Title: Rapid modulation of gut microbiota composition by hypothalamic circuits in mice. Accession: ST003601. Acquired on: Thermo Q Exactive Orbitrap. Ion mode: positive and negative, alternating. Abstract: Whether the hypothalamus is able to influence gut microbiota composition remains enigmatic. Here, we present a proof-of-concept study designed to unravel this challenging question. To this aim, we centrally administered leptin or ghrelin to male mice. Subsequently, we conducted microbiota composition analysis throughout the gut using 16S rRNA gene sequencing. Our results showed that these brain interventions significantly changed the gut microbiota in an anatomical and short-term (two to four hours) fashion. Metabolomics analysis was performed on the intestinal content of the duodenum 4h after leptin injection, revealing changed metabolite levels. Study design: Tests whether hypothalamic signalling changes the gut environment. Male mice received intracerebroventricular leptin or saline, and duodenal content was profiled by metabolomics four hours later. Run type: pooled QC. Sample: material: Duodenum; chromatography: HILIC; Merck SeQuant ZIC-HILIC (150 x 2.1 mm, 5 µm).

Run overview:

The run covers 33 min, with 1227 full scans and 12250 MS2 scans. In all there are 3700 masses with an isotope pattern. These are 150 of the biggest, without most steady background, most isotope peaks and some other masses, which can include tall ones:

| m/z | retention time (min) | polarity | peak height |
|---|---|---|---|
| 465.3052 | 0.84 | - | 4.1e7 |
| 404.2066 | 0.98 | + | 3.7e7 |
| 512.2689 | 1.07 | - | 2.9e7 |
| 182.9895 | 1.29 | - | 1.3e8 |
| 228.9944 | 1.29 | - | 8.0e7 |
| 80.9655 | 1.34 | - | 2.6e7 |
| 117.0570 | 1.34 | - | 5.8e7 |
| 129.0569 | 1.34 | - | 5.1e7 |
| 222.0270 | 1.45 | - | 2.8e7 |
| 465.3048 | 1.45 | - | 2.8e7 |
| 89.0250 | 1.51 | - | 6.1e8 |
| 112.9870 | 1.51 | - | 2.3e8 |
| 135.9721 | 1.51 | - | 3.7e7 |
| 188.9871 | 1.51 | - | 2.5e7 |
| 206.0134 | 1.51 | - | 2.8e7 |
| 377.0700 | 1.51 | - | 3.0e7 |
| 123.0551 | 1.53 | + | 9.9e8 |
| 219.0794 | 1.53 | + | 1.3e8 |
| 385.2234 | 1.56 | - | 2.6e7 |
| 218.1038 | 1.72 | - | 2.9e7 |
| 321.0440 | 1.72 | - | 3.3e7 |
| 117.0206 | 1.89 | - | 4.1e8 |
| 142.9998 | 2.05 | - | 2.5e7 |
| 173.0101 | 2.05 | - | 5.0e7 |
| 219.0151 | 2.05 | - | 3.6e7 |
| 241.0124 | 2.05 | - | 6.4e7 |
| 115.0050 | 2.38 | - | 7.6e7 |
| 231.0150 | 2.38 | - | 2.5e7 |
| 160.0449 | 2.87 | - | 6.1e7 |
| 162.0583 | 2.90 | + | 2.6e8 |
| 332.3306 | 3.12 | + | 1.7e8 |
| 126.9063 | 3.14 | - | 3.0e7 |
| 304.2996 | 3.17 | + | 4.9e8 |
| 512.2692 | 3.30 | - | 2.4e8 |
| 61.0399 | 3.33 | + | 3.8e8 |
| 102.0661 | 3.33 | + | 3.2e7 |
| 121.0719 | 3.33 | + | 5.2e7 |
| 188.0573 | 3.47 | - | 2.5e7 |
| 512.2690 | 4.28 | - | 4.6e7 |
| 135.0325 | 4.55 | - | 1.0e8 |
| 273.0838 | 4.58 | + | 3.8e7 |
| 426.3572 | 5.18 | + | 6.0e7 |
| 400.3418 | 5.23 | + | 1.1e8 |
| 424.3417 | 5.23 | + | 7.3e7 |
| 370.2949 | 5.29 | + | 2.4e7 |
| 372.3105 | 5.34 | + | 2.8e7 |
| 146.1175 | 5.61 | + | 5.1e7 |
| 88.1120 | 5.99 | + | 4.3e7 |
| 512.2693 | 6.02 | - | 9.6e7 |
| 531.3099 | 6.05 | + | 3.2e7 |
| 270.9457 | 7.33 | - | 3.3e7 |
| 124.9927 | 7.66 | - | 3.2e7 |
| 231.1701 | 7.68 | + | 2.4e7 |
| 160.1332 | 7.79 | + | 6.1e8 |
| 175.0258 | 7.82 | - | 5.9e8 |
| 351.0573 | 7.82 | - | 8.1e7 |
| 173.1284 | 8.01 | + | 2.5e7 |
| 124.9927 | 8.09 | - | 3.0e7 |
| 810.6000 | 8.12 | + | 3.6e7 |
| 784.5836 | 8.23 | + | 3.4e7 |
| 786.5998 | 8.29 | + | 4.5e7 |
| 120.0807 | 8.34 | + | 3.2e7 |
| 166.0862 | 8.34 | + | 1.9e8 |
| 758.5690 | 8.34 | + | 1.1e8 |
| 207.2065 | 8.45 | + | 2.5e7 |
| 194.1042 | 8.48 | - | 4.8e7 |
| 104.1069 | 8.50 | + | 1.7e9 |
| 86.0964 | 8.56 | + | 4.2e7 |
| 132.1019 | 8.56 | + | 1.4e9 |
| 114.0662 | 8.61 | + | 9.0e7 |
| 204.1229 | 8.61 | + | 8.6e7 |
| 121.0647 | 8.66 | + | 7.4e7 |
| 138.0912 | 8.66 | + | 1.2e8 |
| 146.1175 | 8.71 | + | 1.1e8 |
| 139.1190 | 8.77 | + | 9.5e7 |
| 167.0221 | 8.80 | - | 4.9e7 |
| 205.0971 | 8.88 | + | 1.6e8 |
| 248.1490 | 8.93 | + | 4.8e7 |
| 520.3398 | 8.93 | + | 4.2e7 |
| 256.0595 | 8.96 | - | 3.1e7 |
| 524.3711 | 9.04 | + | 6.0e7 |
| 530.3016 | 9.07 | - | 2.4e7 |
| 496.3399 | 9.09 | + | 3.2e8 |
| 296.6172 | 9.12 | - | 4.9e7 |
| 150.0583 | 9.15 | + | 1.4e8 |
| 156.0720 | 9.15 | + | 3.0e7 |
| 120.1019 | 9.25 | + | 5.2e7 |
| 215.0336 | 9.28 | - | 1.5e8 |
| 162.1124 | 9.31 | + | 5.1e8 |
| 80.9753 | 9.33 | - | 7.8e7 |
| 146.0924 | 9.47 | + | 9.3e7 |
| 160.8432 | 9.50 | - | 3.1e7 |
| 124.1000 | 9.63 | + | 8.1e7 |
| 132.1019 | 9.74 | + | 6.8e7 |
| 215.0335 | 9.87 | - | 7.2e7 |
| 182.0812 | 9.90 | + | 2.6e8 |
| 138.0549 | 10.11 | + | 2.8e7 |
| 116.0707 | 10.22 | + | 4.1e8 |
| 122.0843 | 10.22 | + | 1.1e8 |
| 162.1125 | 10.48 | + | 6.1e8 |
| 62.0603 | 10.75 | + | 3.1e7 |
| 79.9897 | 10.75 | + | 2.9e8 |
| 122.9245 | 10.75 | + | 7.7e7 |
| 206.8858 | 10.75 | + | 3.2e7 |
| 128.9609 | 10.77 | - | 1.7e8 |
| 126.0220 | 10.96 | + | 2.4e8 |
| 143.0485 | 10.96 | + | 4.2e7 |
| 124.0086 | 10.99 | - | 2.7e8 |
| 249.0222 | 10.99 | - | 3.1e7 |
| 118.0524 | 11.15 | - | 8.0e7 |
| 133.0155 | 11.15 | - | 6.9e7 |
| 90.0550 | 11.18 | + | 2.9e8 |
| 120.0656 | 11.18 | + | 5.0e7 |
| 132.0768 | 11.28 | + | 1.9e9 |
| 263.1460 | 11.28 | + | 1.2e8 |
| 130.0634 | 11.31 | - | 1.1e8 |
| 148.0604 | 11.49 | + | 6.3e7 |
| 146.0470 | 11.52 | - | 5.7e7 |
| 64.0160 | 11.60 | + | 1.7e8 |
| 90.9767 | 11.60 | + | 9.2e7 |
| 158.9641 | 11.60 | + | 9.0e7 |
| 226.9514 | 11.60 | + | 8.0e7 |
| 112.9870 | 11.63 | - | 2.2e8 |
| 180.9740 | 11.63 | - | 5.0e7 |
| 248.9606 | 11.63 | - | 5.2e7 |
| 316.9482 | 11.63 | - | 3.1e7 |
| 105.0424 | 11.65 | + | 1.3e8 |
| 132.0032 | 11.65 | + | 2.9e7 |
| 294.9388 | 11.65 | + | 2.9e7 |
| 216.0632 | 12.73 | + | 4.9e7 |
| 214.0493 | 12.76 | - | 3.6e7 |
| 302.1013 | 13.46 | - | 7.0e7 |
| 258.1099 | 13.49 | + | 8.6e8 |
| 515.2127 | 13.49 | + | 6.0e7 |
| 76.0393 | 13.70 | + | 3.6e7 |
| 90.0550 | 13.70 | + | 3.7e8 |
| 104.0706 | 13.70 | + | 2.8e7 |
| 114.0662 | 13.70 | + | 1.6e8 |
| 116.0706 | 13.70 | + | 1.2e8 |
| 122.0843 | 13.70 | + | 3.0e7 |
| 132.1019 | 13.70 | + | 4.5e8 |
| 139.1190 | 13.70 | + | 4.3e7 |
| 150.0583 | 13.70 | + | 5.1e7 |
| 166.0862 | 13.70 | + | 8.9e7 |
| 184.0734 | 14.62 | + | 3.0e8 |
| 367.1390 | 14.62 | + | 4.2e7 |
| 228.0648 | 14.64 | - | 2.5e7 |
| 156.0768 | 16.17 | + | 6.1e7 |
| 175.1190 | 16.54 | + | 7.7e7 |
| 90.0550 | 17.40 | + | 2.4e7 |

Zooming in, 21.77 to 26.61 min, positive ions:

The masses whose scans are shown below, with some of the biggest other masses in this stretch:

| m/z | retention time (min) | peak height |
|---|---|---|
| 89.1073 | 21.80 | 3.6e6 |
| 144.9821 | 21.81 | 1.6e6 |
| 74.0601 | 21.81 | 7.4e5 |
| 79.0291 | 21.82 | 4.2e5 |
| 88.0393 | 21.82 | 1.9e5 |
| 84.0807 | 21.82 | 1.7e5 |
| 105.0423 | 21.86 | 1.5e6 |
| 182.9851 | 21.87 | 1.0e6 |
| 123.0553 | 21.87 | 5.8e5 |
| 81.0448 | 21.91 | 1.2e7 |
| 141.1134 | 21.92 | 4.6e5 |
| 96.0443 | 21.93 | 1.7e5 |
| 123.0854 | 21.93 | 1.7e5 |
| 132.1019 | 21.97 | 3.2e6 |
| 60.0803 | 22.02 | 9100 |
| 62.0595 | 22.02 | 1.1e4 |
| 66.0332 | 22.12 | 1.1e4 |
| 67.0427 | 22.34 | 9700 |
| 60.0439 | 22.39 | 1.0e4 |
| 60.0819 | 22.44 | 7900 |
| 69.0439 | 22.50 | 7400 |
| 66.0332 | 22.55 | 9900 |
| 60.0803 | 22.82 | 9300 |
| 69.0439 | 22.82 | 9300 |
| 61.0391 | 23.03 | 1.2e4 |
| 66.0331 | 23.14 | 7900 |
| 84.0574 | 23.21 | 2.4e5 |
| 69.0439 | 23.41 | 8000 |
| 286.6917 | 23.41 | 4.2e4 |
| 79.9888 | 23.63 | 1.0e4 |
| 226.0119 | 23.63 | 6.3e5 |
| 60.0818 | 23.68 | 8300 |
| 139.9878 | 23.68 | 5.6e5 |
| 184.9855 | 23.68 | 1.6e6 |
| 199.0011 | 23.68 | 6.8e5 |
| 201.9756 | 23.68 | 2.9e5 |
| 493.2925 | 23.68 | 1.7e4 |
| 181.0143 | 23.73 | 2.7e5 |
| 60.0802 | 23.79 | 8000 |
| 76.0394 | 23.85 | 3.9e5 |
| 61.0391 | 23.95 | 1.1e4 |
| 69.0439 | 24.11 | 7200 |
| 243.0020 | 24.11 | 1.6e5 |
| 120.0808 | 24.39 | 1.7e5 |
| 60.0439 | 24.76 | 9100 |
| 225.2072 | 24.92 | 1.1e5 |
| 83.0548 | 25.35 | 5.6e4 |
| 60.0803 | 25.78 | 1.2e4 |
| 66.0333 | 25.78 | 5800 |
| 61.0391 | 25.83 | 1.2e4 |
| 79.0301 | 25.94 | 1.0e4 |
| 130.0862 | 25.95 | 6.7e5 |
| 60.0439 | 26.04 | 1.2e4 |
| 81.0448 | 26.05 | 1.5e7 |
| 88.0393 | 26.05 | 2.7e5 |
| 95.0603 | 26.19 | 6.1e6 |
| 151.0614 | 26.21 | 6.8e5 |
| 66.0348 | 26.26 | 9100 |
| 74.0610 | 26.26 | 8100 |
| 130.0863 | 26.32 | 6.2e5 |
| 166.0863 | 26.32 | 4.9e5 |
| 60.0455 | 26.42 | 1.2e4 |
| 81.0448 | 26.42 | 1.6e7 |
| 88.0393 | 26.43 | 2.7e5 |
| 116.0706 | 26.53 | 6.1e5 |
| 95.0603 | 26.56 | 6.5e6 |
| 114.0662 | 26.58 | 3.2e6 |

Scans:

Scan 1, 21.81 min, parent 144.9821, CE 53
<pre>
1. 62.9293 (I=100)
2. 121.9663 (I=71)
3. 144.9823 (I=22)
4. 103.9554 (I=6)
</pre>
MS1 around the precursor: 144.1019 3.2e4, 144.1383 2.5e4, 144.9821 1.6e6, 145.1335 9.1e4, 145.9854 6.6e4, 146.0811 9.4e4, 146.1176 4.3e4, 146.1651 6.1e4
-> Likely inorganic or metal-containing ion.

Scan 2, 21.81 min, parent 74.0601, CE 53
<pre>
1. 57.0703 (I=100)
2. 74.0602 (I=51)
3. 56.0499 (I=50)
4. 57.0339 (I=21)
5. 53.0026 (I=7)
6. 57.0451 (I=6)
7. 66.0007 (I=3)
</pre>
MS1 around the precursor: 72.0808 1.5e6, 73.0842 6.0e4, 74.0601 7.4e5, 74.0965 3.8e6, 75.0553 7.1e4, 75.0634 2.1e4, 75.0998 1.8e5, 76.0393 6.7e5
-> The ion is C3H8NO+. This scan alone may not settle the call. The spectrum may be mixed.

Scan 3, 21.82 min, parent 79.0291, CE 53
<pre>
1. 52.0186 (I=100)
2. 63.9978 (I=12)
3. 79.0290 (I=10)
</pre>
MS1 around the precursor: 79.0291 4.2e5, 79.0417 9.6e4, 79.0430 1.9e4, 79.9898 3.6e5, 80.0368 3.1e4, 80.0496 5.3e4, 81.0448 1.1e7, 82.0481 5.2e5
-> Likely formula C4H2N2 ([M+H]+, ion C4H3N2+).
Assigned peaks:
- 52.0186: C3H2N+ loss of HCN
- 79.0290: C4H3N2+ precursor
Structure candidates for C4H2N2 [M+H]+, most likely first:
- fumaronitrile, N#CC=CC#N, p=0.37
- not listed, p=0.63

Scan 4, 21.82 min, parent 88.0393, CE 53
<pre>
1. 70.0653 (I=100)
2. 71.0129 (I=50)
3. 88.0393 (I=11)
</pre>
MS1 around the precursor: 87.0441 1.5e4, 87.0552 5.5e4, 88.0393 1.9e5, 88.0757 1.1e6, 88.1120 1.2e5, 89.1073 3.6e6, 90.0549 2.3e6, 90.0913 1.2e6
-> The ion is C3H6NO2+. The spectrum may be mixed.

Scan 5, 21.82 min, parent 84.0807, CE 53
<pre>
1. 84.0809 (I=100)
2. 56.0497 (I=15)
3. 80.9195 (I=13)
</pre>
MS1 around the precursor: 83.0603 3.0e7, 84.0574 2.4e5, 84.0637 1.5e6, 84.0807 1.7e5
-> The ion is C5H10N+. This scan alone may not settle the call. The spectrum may be mixed.
Assigned peaks:
- 56.0497: C3H6N+ loss of C2H4
- 84.0809: C5H10N+ precursor

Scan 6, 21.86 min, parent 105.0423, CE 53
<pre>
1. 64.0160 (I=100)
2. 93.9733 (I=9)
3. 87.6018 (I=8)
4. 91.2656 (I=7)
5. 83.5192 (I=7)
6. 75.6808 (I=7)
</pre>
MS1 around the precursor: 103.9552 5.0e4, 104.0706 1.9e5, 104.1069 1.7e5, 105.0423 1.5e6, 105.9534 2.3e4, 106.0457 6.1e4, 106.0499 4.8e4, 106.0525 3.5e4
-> The ion is C4H6N2Na+. This ion alone may not settle the call.
Assigned peaks:
- 64.0160: C2H3NNa+ loss of C2H3N

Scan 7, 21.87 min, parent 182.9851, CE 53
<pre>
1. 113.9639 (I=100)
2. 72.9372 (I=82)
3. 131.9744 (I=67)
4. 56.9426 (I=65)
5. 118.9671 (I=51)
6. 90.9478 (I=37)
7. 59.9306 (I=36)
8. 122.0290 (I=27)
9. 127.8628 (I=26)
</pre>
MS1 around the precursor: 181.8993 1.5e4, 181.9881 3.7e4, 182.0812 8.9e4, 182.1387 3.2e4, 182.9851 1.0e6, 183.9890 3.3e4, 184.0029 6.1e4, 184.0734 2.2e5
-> Likely inorganic or metal-containing ion.

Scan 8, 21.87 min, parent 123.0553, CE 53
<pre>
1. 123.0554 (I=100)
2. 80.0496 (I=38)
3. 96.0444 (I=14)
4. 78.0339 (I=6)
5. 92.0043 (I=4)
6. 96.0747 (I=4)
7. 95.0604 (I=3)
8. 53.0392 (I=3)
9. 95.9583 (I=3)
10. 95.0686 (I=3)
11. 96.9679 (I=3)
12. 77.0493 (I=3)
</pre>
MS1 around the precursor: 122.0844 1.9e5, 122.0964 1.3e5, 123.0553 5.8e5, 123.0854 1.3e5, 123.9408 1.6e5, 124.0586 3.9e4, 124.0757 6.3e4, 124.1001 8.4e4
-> Likely Nicotinamide, NC(=O)c1cccnc1 (C6H6N2O, [M+H]+). Class: Pyridines and derivatives.
Assigned peaks:
- 53.0392: C4H5+ loss of C2H2N2O
- 78.0339: C5H4N+ loss of CH3NO
- 80.0496: C5H6N+ loss of HNCO
- 95.0604: C5H7N2+ loss of CO
- 96.0444: C5H6NO+ loss of HCN
- 123.0554: C6H7N2O+ precursor
Structure candidates for C6H6N2O [M+H]+, most likely first:
- Nicotinamide, NC(=O)c1cccnc1, p=0.87
- Isonicotinamide, NC(=O)c1ccncc1, p=0.04
- not listed, p=0.09

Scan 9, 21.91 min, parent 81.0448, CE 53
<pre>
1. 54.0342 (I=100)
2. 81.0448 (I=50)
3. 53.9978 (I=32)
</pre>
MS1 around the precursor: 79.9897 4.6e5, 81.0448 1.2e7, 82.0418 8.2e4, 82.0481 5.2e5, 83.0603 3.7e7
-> Likely formula C4H4N2 ([M+H]+, ion C4H5N2+).
Assigned peaks:
- 54.0342: C3H4N+ loss of HCN
- 81.0448: C4H5N2+ precursor
Structure candidates for C4H4N2 [M+H]+, most likely first:
- Pyrimidine, c1cncnc1, p=0.34
- Pyrazine, c1cnccn1, p=0.11
- Pyridazine, c1ccnnc1, p=0.05
- not listed, p=0.50

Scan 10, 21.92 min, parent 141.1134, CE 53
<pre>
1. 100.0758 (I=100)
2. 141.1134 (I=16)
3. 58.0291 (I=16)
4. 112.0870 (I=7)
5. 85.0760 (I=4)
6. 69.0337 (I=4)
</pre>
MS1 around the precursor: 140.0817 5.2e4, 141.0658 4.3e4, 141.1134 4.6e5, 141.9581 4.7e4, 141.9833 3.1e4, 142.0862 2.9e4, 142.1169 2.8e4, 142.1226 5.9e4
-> The ion is C6H13N4+.

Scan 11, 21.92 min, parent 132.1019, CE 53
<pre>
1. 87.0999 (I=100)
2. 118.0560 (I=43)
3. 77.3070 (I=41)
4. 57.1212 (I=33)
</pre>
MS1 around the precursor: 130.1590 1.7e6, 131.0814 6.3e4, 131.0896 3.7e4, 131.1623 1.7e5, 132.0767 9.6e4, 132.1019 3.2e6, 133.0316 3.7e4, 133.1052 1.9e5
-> The ion is C6H14NO2+. This scan alone may not settle the call. Much of the strong signal is not assigned to this ion.

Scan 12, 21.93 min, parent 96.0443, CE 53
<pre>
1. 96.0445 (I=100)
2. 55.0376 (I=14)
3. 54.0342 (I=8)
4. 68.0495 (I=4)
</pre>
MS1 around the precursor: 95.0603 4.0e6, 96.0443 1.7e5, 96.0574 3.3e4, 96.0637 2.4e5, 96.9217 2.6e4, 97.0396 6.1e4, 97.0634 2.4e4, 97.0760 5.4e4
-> The ion is C5H6NO+. May be an in-source fragment. The spectrum may be mixed.

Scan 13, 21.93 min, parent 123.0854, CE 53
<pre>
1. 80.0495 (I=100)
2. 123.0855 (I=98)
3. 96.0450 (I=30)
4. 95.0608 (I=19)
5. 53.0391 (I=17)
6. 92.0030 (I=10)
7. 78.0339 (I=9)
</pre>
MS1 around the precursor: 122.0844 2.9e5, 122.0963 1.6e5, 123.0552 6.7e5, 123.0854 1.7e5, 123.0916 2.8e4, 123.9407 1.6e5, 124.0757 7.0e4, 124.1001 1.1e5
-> No formula scored well. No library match. The spectrum may be mixed.

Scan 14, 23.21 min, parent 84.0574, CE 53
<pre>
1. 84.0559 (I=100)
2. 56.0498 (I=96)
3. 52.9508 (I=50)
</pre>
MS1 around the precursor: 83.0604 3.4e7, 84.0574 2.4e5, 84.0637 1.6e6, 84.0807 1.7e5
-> Likely formula C3H5N3 ([M+H]+, ion C3H6N3+). The spectrum may be mixed.

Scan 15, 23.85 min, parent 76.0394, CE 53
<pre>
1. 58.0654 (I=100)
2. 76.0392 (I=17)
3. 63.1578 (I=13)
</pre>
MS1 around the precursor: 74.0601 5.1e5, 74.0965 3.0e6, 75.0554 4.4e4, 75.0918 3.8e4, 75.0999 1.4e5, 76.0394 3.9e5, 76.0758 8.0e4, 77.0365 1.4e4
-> The ion is C2H6NO2+. This scan alone may not settle the call. Much of the strong signal is not assigned to this ion.

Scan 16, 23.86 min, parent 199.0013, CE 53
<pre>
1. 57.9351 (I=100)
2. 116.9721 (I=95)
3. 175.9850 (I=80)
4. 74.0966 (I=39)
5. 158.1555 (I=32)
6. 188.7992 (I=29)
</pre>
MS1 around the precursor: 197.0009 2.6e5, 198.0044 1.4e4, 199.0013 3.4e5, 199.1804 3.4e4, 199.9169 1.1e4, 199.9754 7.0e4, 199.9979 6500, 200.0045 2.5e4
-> Likely inorganic or metal-containing ion.

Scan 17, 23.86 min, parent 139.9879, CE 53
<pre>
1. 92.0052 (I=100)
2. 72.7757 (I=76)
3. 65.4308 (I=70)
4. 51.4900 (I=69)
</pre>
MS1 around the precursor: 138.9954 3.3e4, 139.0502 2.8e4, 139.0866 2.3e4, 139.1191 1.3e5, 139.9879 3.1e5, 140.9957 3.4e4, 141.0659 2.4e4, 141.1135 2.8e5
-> Likely inorganic or metal-containing ion. This scan alone may not settle the call.

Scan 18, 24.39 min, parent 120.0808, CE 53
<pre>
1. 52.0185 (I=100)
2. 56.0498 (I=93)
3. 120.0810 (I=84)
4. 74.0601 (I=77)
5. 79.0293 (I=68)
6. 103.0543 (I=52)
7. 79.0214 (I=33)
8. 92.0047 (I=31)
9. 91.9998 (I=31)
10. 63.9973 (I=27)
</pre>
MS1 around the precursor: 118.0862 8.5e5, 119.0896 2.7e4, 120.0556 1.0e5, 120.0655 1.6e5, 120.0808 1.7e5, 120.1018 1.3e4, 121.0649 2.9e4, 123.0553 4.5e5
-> The ion is C8H10N+. This ion alone may not settle the call. The spectrum may be mixed.

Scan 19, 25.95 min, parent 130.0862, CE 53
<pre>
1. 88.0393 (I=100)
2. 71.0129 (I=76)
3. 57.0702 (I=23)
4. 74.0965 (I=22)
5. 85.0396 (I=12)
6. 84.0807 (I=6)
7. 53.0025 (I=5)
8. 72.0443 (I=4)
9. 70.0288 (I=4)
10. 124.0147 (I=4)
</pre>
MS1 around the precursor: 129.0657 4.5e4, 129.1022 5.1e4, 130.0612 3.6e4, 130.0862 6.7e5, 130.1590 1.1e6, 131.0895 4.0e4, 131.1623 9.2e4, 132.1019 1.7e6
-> Likely formula C6H11NO2 ([M+H]+, ion C6H12NO2+).
Assigned peaks:
- 53.0025: C3HO+
- 57.0702: C4H9+ loss of C2H3NO2
- 70.0288: C3H4NO+ loss of C3H8O
- 71.0129: C3H3O2+ loss of C3H9N
- 72.0443: C3H6NO+ loss of C3H6O
- 74.0965: C4H12N+ loss of C2O2
- 84.0807: C5H10N+ loss of CH2O2
- 88.0393: C3H6NO2+ loss of C3H6
Structure candidates for C6H11NO2 [M+H]+, most likely first:
- CC(C)NC(=O)C=CO (in silico), p=0.09
- 3-propoxyprop-2-enamide, CCCOC=CC(N)=O, p=0.03
- 3-hydroxy-N-propylprop-2-enamide, CCCNC(=O)C=CO, p=0.03
- not listed, p=0.85

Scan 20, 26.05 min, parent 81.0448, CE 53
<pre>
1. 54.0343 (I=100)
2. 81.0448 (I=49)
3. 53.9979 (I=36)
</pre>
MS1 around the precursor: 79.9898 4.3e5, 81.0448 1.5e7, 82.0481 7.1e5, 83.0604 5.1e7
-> Likely formula C4H4N2 ([M+H]+, ion C4H5N2+).
Assigned peaks:
- 54.0343: C3H4N+ loss of HCN
- 81.0448: C4H5N2+ precursor

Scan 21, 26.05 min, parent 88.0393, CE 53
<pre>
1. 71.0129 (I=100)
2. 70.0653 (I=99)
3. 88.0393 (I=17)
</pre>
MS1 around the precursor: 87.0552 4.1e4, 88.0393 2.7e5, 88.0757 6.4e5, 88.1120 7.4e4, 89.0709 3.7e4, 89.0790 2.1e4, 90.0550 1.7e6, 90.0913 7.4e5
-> The ion is C3H6NO2+.
Assigned peaks:
- 71.0129: C3H3O2+ loss of NH3
- 88.0393: C3H6NO2+ precursor

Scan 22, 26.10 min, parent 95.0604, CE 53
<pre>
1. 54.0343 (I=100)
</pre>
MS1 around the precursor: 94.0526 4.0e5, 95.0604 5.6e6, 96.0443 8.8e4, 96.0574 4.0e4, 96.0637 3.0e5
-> The ion is C5H7N2+.
Assigned peaks:
- 54.0343: C3H4N+ loss of C2H3N

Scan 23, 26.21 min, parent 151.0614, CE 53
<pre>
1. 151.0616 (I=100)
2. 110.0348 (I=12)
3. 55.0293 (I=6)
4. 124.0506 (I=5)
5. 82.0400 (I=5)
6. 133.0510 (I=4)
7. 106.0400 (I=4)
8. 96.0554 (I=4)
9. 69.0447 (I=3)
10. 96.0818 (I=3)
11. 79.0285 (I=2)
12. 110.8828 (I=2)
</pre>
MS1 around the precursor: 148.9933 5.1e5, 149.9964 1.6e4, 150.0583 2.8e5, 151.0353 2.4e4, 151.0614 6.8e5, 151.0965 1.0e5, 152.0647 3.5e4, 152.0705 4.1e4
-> The ion is C6H7N4O+. Class: Imidazopyrimidines.
Assigned peaks:
- 55.0293: C2H3N2+ loss of C4H4N2O
- 69.0447: C3H5N2+ loss of C3H2N2O
- 79.0285: C4H3N2+ loss of C2H4N2O
- 82.0400: C3H4N3+ loss of C3H3NO
- 96.0554: C4H6N3+ loss of C2HNO
- 106.0400: C5H4N3+ loss of CH3NO
- 110.0348: C4H4N3O+ loss of C2H3N
- 124.0506: C5H6N3O+ loss of HCN
- 133.0510: C6H5N4+ loss of H2O
- 151.0616: C6H7N4O+ precursor

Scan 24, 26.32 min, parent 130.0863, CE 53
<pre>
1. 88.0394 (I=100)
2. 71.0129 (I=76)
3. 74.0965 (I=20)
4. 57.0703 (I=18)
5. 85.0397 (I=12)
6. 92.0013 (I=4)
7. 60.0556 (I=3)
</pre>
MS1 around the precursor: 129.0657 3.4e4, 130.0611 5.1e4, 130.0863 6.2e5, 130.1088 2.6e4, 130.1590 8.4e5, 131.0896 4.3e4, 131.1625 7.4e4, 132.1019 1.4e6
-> Likely formula C6H11NO2 ([M+H]+, ion C6H12NO2+).
Assigned peaks:
- 57.0703: C4H9+ loss of C2H3NO2
- 71.0129: C3H3O2+ loss of C3H9N
- 74.0965: C4H12N+ loss of C2O2
- 88.0394: C3H6NO2+ loss of C3H6
Structure candidates for C6H11NO2 [M+H]+, most likely first:
- CC(C)NC(=O)C=CO (in silico), p=0.09
- 3-propoxyprop-2-enamide, CCCOC=CC(N)=O, p=0.03
- 3-hydroxy-N-propylprop-2-enamide, CCCNC(=O)C=CO, p=0.03
- not listed, p=0.85

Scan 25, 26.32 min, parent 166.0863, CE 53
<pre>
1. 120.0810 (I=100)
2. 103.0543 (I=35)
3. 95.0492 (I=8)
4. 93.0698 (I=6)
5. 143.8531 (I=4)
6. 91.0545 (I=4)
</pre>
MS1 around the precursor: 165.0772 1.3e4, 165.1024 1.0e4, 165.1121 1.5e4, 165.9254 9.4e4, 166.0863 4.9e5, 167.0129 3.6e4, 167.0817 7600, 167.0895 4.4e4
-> Phenylalanine, C9H11NO2, [M+H]+, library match (level 2). SMILES NC(Cc1ccccc1)C(=O)O. (Organic acids and derivatives > Carboxylic acids and derivatives).
Assigned peaks:
- 91.0545: C7H7+ benzyl/tropylium
- 93.0698: C7H9+ (*Cc1ccccc1)
- 95.0492: C6H7O+ loss of C3H5NO
- 103.0543: C8H7+ loss of CH5NO2
- 120.0810: C8H10N+ phenylalanine immonium

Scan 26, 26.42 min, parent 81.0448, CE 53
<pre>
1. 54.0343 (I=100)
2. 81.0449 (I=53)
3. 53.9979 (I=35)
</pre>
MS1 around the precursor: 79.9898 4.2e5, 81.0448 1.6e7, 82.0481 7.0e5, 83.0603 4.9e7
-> Likely formula C4H4N2 ([M+H]+, ion C4H5N2+).
Assigned peaks:
- 54.0343: C3H4N+ loss of HCN
- 81.0449: C4H5N2+ precursor

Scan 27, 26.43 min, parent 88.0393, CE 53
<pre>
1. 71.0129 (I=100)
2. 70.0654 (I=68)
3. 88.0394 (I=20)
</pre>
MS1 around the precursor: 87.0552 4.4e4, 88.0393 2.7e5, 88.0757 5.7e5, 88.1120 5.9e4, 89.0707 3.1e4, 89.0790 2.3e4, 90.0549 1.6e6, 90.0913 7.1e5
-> The ion is C3H6NO2+.
Assigned peaks:
- 71.0129: C3H3O2+ loss of NH3
- 88.0394: C3H6NO2+ precursor

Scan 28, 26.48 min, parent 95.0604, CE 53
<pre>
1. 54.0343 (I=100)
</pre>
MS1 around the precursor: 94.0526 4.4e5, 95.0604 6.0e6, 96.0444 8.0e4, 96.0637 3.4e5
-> The ion is C5H7N2+.
Assigned peaks:
- 54.0343: C3H4N+ loss of C2H3N

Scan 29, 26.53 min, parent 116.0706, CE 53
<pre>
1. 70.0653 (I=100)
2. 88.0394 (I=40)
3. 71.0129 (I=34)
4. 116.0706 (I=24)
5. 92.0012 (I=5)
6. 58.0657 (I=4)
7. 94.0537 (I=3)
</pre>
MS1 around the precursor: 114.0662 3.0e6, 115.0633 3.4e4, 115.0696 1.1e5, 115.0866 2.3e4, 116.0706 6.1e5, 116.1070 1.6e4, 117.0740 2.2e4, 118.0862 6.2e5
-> Likely formula C5H9NO2 ([M+H]+, ion C5H10NO2+). Class: Carboxylic acids and derivatives.
Assigned peaks:
- 70.0653: C4H8N+ loss of CH2O2
- 71.0129: C3H3O2+ loss of C2H7N
- 88.0394: C3H6NO2+ loss of C2H4
- 116.0706: C5H10NO2+ precursor
Structure candidates for C5H9NO2 [M+H]+, most likely first:
- Proline, O=C(O)C1CCCN1, p=0.41
- not listed, p=0.59

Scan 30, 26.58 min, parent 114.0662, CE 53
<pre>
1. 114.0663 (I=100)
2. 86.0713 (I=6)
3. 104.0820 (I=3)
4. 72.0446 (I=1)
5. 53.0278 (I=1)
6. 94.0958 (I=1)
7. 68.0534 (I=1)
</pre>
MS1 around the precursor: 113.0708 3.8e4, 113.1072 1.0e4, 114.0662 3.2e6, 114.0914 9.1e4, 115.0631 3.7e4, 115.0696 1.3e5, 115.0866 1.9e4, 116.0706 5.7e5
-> The ion is C4H8N3O+.
Assigned peaks:
- 72.0446: C3H6NO+ loss of CH2N2
- 86.0713: C3H8N3+ loss of CO
- 114.0663: C4H8N3O+ precursor
Structure candidates, most likely first:
- Creatinine, Cn1cc(O)nc1N as [M+H]+, p=0.14
- Creatine, CN(CC(=O)O)C(=N)N as [M+H-H2O]+, p=0.12
- not listed, p=0.74

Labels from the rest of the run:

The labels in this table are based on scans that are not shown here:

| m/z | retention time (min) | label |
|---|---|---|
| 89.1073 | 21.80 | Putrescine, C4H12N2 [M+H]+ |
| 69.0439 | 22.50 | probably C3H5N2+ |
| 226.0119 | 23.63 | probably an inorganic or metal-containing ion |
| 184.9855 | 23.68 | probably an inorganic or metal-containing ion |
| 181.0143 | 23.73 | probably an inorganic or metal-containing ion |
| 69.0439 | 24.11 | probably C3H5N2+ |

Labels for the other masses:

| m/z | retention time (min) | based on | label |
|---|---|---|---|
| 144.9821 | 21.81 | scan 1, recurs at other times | probably an inorganic or metal-containing ion (perhaps background, or a peak's tail) |
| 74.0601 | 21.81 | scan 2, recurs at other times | probably C3H8NO+ (the spectrum may be mixed) (perhaps background, or a peak's tail) |
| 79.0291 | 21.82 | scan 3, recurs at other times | probably C4H2N2 [M+H]+ (perhaps background, or a peak's tail) |
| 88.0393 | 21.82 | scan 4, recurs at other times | probably C3H6NO2+ (the spectrum may be mixed) (perhaps background, or a peak's tail) |
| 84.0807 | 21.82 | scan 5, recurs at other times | probably C5H10N+ (the spectrum may be mixed) (perhaps background, or a peak's tail) |
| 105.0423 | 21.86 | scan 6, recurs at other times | probably C4H6N2Na+ (perhaps background, or a peak's tail) |
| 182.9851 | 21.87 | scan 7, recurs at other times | probably an inorganic or metal-containing ion (perhaps background, or a peak's tail) |
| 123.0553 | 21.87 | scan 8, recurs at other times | likely Nicotinamide, C6H6N2O [M+H]+ (perhaps background, or a peak's tail) |
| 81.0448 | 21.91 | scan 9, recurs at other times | probably C4H4N2 [M+H]+ (perhaps background, or a peak's tail) |
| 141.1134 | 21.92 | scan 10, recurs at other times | probably C6H13N4+ (perhaps background, or a peak's tail) |
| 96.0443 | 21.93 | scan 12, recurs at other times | probably C5H6NO+ (the spectrum may be mixed) (perhaps background, or a peak's tail) |
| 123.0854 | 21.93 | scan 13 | unknown |
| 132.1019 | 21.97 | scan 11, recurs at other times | probably C6H14NO2+ (the spectrum may be mixed) (perhaps background, or a peak's tail) |
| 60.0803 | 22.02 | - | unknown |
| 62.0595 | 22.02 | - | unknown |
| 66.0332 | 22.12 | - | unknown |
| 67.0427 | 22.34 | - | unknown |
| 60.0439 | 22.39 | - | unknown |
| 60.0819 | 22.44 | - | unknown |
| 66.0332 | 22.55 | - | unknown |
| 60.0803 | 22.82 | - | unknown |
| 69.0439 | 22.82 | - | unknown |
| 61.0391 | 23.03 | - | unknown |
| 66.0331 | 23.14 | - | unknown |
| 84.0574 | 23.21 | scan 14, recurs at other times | probably C3H5N3 [M+H]+ (the spectrum may be mixed) (perhaps background, or a peak's tail) |
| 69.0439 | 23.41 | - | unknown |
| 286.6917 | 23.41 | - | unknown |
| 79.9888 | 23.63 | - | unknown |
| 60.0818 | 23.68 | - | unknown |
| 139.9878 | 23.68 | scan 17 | probably an inorganic or metal-containing ion |
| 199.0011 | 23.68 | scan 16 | probably an inorganic or metal-containing ion |
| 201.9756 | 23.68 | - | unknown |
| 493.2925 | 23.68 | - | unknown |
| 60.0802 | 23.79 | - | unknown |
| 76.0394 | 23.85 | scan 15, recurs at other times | probably C2H6NO2+ (the spectrum may be mixed) (perhaps background, or a peak's tail) |
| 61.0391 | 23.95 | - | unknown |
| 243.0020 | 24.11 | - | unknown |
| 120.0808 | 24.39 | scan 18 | probably C8H10N+ (the spectrum may be mixed) |
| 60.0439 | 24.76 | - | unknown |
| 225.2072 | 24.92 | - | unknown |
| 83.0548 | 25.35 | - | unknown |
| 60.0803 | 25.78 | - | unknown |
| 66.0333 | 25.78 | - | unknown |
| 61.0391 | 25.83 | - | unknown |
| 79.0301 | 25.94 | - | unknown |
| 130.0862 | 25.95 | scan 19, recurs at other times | probably C6H11NO2 [M+H]+ (perhaps background, or a peak's tail) |
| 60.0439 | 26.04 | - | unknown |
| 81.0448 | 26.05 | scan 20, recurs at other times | probably C4H4N2 [M+H]+ (perhaps background, or a peak's tail) |
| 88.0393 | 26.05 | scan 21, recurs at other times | C3H6NO2+ (perhaps background, or a peak's tail) |
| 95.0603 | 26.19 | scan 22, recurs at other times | C5H7N2+ (perhaps background, or a peak's tail) |
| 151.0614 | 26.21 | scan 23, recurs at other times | C6H7N4O+ (perhaps background, or a peak's tail) |
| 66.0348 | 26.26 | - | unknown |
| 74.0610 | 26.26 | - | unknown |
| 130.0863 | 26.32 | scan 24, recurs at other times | probably C6H11NO2 [M+H]+ (perhaps background, or a peak's tail) |
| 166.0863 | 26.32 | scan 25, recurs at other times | putatively Phenylalanine, C9H11NO2 [M+H]+ (perhaps background, or a peak's tail) |
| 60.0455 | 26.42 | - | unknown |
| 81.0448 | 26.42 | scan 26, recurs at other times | probably C4H4N2 [M+H]+ (perhaps background, or a peak's tail) |
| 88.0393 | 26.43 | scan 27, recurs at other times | C3H6NO2+ (perhaps background, or a peak's tail) |
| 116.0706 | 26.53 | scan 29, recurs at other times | probably C5H9NO2 [M+H]+ (perhaps background, or a peak's tail) |
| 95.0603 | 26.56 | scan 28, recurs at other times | C5H7N2+ (perhaps background, or a peak's tail) |
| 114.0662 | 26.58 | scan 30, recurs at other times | C4H8N3O+ (perhaps background, or a peak's tail) |